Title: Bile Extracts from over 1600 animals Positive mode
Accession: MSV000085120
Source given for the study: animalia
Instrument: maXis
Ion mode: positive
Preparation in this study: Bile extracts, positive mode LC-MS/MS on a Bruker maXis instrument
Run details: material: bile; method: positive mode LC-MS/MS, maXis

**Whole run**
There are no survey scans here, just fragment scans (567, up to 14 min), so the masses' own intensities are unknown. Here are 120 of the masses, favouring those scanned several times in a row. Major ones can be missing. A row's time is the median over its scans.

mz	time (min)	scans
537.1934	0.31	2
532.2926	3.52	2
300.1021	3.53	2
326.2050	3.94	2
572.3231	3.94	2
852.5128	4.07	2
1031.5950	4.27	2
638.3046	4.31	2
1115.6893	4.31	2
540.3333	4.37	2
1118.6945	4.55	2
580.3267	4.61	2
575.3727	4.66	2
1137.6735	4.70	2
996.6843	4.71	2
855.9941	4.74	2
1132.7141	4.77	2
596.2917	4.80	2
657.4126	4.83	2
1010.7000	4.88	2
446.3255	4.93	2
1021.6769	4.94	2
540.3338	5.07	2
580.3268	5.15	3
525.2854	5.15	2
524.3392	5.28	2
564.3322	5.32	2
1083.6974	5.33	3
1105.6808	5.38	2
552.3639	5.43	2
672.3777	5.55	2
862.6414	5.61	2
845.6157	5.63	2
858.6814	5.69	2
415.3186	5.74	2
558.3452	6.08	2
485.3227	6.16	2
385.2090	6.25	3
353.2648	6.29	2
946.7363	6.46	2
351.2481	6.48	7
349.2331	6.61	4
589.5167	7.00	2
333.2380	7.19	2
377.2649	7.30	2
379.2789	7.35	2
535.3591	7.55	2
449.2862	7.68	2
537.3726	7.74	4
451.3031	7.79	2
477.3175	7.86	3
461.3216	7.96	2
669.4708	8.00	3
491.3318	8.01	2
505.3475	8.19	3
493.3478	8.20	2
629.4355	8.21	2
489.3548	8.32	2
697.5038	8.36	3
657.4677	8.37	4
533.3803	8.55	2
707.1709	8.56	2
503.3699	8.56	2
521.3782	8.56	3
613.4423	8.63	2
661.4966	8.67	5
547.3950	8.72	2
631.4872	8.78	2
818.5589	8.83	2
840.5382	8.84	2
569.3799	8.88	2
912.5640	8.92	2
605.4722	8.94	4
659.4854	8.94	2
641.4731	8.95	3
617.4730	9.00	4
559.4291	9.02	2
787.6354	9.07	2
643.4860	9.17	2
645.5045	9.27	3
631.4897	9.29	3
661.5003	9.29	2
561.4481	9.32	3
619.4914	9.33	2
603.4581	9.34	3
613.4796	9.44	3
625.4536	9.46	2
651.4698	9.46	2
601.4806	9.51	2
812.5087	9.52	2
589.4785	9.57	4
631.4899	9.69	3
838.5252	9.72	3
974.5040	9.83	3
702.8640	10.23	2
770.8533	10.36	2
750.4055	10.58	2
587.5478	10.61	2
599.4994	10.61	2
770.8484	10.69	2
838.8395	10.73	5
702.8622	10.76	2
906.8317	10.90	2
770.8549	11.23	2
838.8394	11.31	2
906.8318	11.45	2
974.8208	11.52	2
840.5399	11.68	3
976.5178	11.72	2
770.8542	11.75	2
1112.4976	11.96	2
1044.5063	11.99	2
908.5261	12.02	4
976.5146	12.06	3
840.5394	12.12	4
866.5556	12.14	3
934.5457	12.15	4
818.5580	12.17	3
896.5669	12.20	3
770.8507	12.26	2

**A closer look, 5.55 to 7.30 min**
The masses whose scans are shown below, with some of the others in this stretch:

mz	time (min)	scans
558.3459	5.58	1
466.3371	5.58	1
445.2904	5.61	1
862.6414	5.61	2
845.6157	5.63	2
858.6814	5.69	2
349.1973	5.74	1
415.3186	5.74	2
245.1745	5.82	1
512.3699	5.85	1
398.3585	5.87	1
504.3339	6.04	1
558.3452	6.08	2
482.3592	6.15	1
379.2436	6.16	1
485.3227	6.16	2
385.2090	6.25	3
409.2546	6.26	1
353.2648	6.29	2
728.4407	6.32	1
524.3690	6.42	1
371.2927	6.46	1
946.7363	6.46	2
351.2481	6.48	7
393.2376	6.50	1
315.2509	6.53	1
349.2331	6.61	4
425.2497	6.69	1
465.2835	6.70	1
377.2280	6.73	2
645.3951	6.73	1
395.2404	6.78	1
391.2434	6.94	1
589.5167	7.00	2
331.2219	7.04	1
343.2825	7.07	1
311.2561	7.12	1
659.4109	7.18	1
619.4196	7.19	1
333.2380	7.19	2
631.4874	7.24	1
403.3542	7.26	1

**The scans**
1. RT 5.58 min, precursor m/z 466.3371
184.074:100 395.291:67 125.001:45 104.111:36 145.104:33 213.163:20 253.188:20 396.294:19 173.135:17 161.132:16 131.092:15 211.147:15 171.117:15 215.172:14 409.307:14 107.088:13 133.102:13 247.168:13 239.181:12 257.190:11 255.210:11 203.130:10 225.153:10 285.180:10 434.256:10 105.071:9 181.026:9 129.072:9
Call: Low-mass fragments fit 133.102 C10H13+. No confident formula. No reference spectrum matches.

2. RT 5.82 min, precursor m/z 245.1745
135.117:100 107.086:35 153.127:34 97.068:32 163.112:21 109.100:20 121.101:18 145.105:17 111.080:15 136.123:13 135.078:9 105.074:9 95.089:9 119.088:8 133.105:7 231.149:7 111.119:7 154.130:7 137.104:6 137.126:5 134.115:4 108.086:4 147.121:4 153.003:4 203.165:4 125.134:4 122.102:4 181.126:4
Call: Likely formula C13H24O4 ([M+H]+, ion C13H25O4+). Estimated probability 0.91.
Fragment ions: 203.165 C11H23O3+ loss of C2H2O; 163.112 C11H15O+; 153.127 C10H17O+ loss of C3H8O3; 135.117 C10H15+; 121.101 C9H13+; 111.080 C7H11O+ loss of C6H14O3; 109.100 C8H13+ loss of C5H12O4; 107.086 C8H11+

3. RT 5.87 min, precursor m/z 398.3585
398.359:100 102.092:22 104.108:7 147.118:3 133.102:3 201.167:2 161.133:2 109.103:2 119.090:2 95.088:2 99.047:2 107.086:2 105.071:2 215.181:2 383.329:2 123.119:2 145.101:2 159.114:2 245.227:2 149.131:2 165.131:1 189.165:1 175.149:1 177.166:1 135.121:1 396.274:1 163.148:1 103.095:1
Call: Low-mass fragments fit 161.133 C12H17+, 133.102 C10H13+, 107.086 C8H11+, 104.108 C5H14NO+, 102.092 C5H12NO+. Commonly read as 104.108 (choline), though other structures fit. Ranked ion formulas (unconfirmed): C24H48NO3+ 0.30. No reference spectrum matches.

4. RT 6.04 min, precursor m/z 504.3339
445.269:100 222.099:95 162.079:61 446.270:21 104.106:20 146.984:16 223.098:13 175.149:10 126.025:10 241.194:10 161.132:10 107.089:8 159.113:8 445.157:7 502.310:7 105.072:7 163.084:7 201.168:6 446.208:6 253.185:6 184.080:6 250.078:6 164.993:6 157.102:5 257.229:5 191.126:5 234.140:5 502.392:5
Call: Low-mass fragments fit 161.132 C12H17+, 157.102 C12H13+, 104.106 C5H14NO+. Commonly read as 104.106 (choline), though other structures fit. No confident formula. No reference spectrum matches.

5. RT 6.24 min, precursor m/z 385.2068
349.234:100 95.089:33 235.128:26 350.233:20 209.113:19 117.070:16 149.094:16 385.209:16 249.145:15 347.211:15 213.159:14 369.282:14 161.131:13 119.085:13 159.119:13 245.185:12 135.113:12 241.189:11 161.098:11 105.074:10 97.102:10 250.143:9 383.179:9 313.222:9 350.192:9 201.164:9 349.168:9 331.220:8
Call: Likely formula C19H35ClO4 ([M+Na]+, ion C19H35ClNaO4+). This scan alone may not settle the call. Estimated probability 0.73.
Fragment ions: 385.209 C19H35ClNaO4+ (precursor); 349.234 C19H34NaO4+ loss of HCl; 249.145 C13H22NaO3+ loss of C6H13ClO; 245.185 C15H26NaO+ loss of C4H9ClO3; 235.128 C12H20NaO3+ loss of C7H15ClO; 209.113 C10H18NaO3+ loss of C9H17ClO; 201.164 C15H21+; 149.094 C8H14NaO+; 119.085 C9H11+; 117.070 C9H9+; 97.102 C7H13+

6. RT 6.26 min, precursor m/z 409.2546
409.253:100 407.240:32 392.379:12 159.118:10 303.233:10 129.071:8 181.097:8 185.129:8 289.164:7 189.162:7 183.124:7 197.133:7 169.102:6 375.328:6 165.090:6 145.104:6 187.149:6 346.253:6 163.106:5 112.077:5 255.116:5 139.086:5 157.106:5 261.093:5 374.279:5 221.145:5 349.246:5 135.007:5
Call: Low-mass fragments fit 163.106 C6H15N2O3+, 112.077 C6H10NO+. No confident formula. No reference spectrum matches.

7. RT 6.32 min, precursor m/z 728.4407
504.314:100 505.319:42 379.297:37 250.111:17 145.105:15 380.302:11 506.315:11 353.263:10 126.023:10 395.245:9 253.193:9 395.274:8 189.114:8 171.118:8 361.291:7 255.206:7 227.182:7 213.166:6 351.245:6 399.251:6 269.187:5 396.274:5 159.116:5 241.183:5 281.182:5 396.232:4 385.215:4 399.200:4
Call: Ion formula probably C40H64NaO10+. The selected precursor is its M+1 isotope peak.

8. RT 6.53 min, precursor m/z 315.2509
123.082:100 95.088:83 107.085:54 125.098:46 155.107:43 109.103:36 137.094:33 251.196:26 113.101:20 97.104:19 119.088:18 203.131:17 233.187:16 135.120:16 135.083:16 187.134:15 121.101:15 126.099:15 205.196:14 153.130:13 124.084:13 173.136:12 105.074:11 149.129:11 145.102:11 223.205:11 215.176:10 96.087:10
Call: Ion formula probably C18H35O4+. This ion alone may not settle the call. Some main peaks are unassigned, so the spectrum may be mixed.

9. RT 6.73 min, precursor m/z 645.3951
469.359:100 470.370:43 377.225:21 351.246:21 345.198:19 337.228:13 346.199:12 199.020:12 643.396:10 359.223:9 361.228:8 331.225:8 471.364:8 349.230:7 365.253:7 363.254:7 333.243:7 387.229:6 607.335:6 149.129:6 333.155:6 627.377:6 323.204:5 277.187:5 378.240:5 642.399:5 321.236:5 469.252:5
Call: Composition C35H58NaO9+; not identified further. This scan alone may not settle the call. Some main peaks are unassigned, so the spectrum may be mixed.

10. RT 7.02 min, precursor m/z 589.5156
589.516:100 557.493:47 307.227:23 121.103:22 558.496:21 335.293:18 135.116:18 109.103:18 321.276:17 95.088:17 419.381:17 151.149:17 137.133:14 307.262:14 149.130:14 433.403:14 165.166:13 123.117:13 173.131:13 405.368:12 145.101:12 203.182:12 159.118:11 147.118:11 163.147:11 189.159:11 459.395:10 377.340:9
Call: Ion formula probably C38H69O4+. Estimated probability 0.69.
Fragment ions: 589.516 C38H69O4+ (precursor); 557.493 C37H65O3+ loss of CH4O; 433.403 C29H53O2+ loss of C9H16O2; 377.340 C25H45O2+; 335.293 C22H39O2+; 321.276 C21H37O2+; 307.262 C20H35O2+; 307.227 C19H31O3+; 173.131 C13H17+; 163.147 C12H19+; 151.149 C11H19+; 147.118 C11H15+; 145.101 C11H13+; 137.133 C10H17+; 135.116 C10H15+; 123.117 C9H15+

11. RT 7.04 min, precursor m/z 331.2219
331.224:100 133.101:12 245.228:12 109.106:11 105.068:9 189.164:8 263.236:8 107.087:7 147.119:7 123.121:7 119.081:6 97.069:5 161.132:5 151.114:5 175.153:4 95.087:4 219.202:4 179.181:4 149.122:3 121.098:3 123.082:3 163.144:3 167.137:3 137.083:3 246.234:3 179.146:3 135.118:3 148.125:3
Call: Composition C19H32NaO3+; not identified further. This ion alone may not settle the call.

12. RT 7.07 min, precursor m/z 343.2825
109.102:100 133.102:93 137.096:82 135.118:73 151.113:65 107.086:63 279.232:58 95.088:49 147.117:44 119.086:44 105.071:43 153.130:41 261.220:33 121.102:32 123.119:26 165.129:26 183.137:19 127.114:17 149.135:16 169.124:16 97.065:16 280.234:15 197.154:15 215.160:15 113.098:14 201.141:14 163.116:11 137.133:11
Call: Likely formula C20H38O4 ([M+H]+, ion C20H39O4+). Estimated probability 0.80.
Fragment ions: 279.232 C18H31O2+; 261.220 C18H29O+; 197.154 C12H21O2+ loss of C8H18O2; 183.137 C11H19O2+ loss of C9H20O2; 151.113 C10H15O+; 147.117 C11H15+; 137.133 C10H17+; 137.096 C9H13O+; 135.118 C10H15+; 133.102 C10H13+; 121.102 C9H13+; 119.086 C9H11+; 109.102 C8H13+; 107.086 C8H11+; 105.071 C8H9+; 97.065 C6H9O+

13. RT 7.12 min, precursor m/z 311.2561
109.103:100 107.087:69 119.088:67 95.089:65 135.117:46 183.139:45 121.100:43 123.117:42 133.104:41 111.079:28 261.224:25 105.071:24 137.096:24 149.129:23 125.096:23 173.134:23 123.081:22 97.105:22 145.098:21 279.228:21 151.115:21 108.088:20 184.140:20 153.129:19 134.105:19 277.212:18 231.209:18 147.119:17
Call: Composition C19H35O3+; not identified further. Some main peaks are unassigned, so the spectrum may be mixed.

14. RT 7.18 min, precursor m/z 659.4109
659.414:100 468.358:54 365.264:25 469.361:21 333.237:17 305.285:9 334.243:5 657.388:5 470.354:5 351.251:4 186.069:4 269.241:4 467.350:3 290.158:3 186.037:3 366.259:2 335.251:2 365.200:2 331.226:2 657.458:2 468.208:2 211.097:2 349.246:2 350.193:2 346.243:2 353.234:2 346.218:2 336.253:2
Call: Ion formula probably C36H60NaO9+. Estimated probability 0.56.
Fragment ions: 659.414 C36H60NaO9+ (precursor); 365.264 C20H38NaO4+; 333.237 C19H34NaO3+; 305.285 C21H37O+

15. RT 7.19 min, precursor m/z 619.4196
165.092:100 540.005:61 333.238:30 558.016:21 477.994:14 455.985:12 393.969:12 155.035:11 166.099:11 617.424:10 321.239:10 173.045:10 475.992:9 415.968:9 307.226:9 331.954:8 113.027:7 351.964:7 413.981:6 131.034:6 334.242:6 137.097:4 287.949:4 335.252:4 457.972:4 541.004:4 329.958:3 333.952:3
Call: Ion formula probably C33H61O10+. The selected precursor is its M+2 isotope peak.

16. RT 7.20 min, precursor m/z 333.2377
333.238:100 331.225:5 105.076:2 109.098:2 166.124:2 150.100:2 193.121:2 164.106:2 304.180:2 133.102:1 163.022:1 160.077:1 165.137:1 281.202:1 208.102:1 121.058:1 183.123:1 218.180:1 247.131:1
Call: Ion formula probably C16H33N2O5+. This scan alone may not settle the call.

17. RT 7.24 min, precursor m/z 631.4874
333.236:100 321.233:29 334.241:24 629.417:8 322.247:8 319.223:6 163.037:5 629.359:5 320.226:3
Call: Ranked ion formulas (unconfirmed): C34H67N2O8+ 0.12. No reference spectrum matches.

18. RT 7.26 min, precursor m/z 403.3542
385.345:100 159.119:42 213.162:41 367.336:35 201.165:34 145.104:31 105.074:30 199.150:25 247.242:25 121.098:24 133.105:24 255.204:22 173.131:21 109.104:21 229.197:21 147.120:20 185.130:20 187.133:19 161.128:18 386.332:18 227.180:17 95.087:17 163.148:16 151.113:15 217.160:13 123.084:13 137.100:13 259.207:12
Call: Composition C27H47O2+; not identified further. This scan alone may not settle the call.

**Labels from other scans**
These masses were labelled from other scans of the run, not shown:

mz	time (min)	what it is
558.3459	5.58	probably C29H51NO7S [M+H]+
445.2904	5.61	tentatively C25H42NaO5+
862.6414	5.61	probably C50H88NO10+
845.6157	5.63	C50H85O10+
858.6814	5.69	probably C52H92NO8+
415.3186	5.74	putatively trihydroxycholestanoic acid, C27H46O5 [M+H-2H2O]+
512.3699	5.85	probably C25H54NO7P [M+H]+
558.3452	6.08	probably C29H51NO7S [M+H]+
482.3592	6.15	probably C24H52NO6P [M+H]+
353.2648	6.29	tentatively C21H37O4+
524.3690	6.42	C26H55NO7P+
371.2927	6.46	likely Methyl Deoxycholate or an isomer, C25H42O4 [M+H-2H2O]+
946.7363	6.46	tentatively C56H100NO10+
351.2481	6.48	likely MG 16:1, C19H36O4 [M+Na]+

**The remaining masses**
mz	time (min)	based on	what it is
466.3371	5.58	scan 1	unassigned
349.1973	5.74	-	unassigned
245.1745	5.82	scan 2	probably C13H24O4 [M+H]+
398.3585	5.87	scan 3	unassigned
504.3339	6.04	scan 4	unassigned
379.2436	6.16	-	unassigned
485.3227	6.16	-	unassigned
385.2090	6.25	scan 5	probably C19H35ClO4 [M+Na]+
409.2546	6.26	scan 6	unassigned
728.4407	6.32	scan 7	perhaps an isotope peak of C40H64NaO10+
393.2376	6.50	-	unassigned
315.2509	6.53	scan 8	tentatively C18H35O4+ (the spectrum may be mixed)
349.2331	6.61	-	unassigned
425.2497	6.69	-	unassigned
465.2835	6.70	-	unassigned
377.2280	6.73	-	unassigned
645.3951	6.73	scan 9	probably C35H58NaO9+ (the spectrum may be mixed)
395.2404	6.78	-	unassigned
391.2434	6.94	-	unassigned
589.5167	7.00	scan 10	tentatively C38H69O4+
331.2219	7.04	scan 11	probably C19H32NaO3+
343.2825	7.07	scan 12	probably C20H38O4 [M+H]+
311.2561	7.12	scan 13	probably C19H35O3+ (the spectrum may be mixed)
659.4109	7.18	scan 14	tentatively C36H60NaO9+
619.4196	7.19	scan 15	perhaps an isotope peak of C33H61O10+
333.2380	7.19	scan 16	tentatively C16H33N2O5+
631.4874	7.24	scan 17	unassigned
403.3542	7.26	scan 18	probably C27H47O2+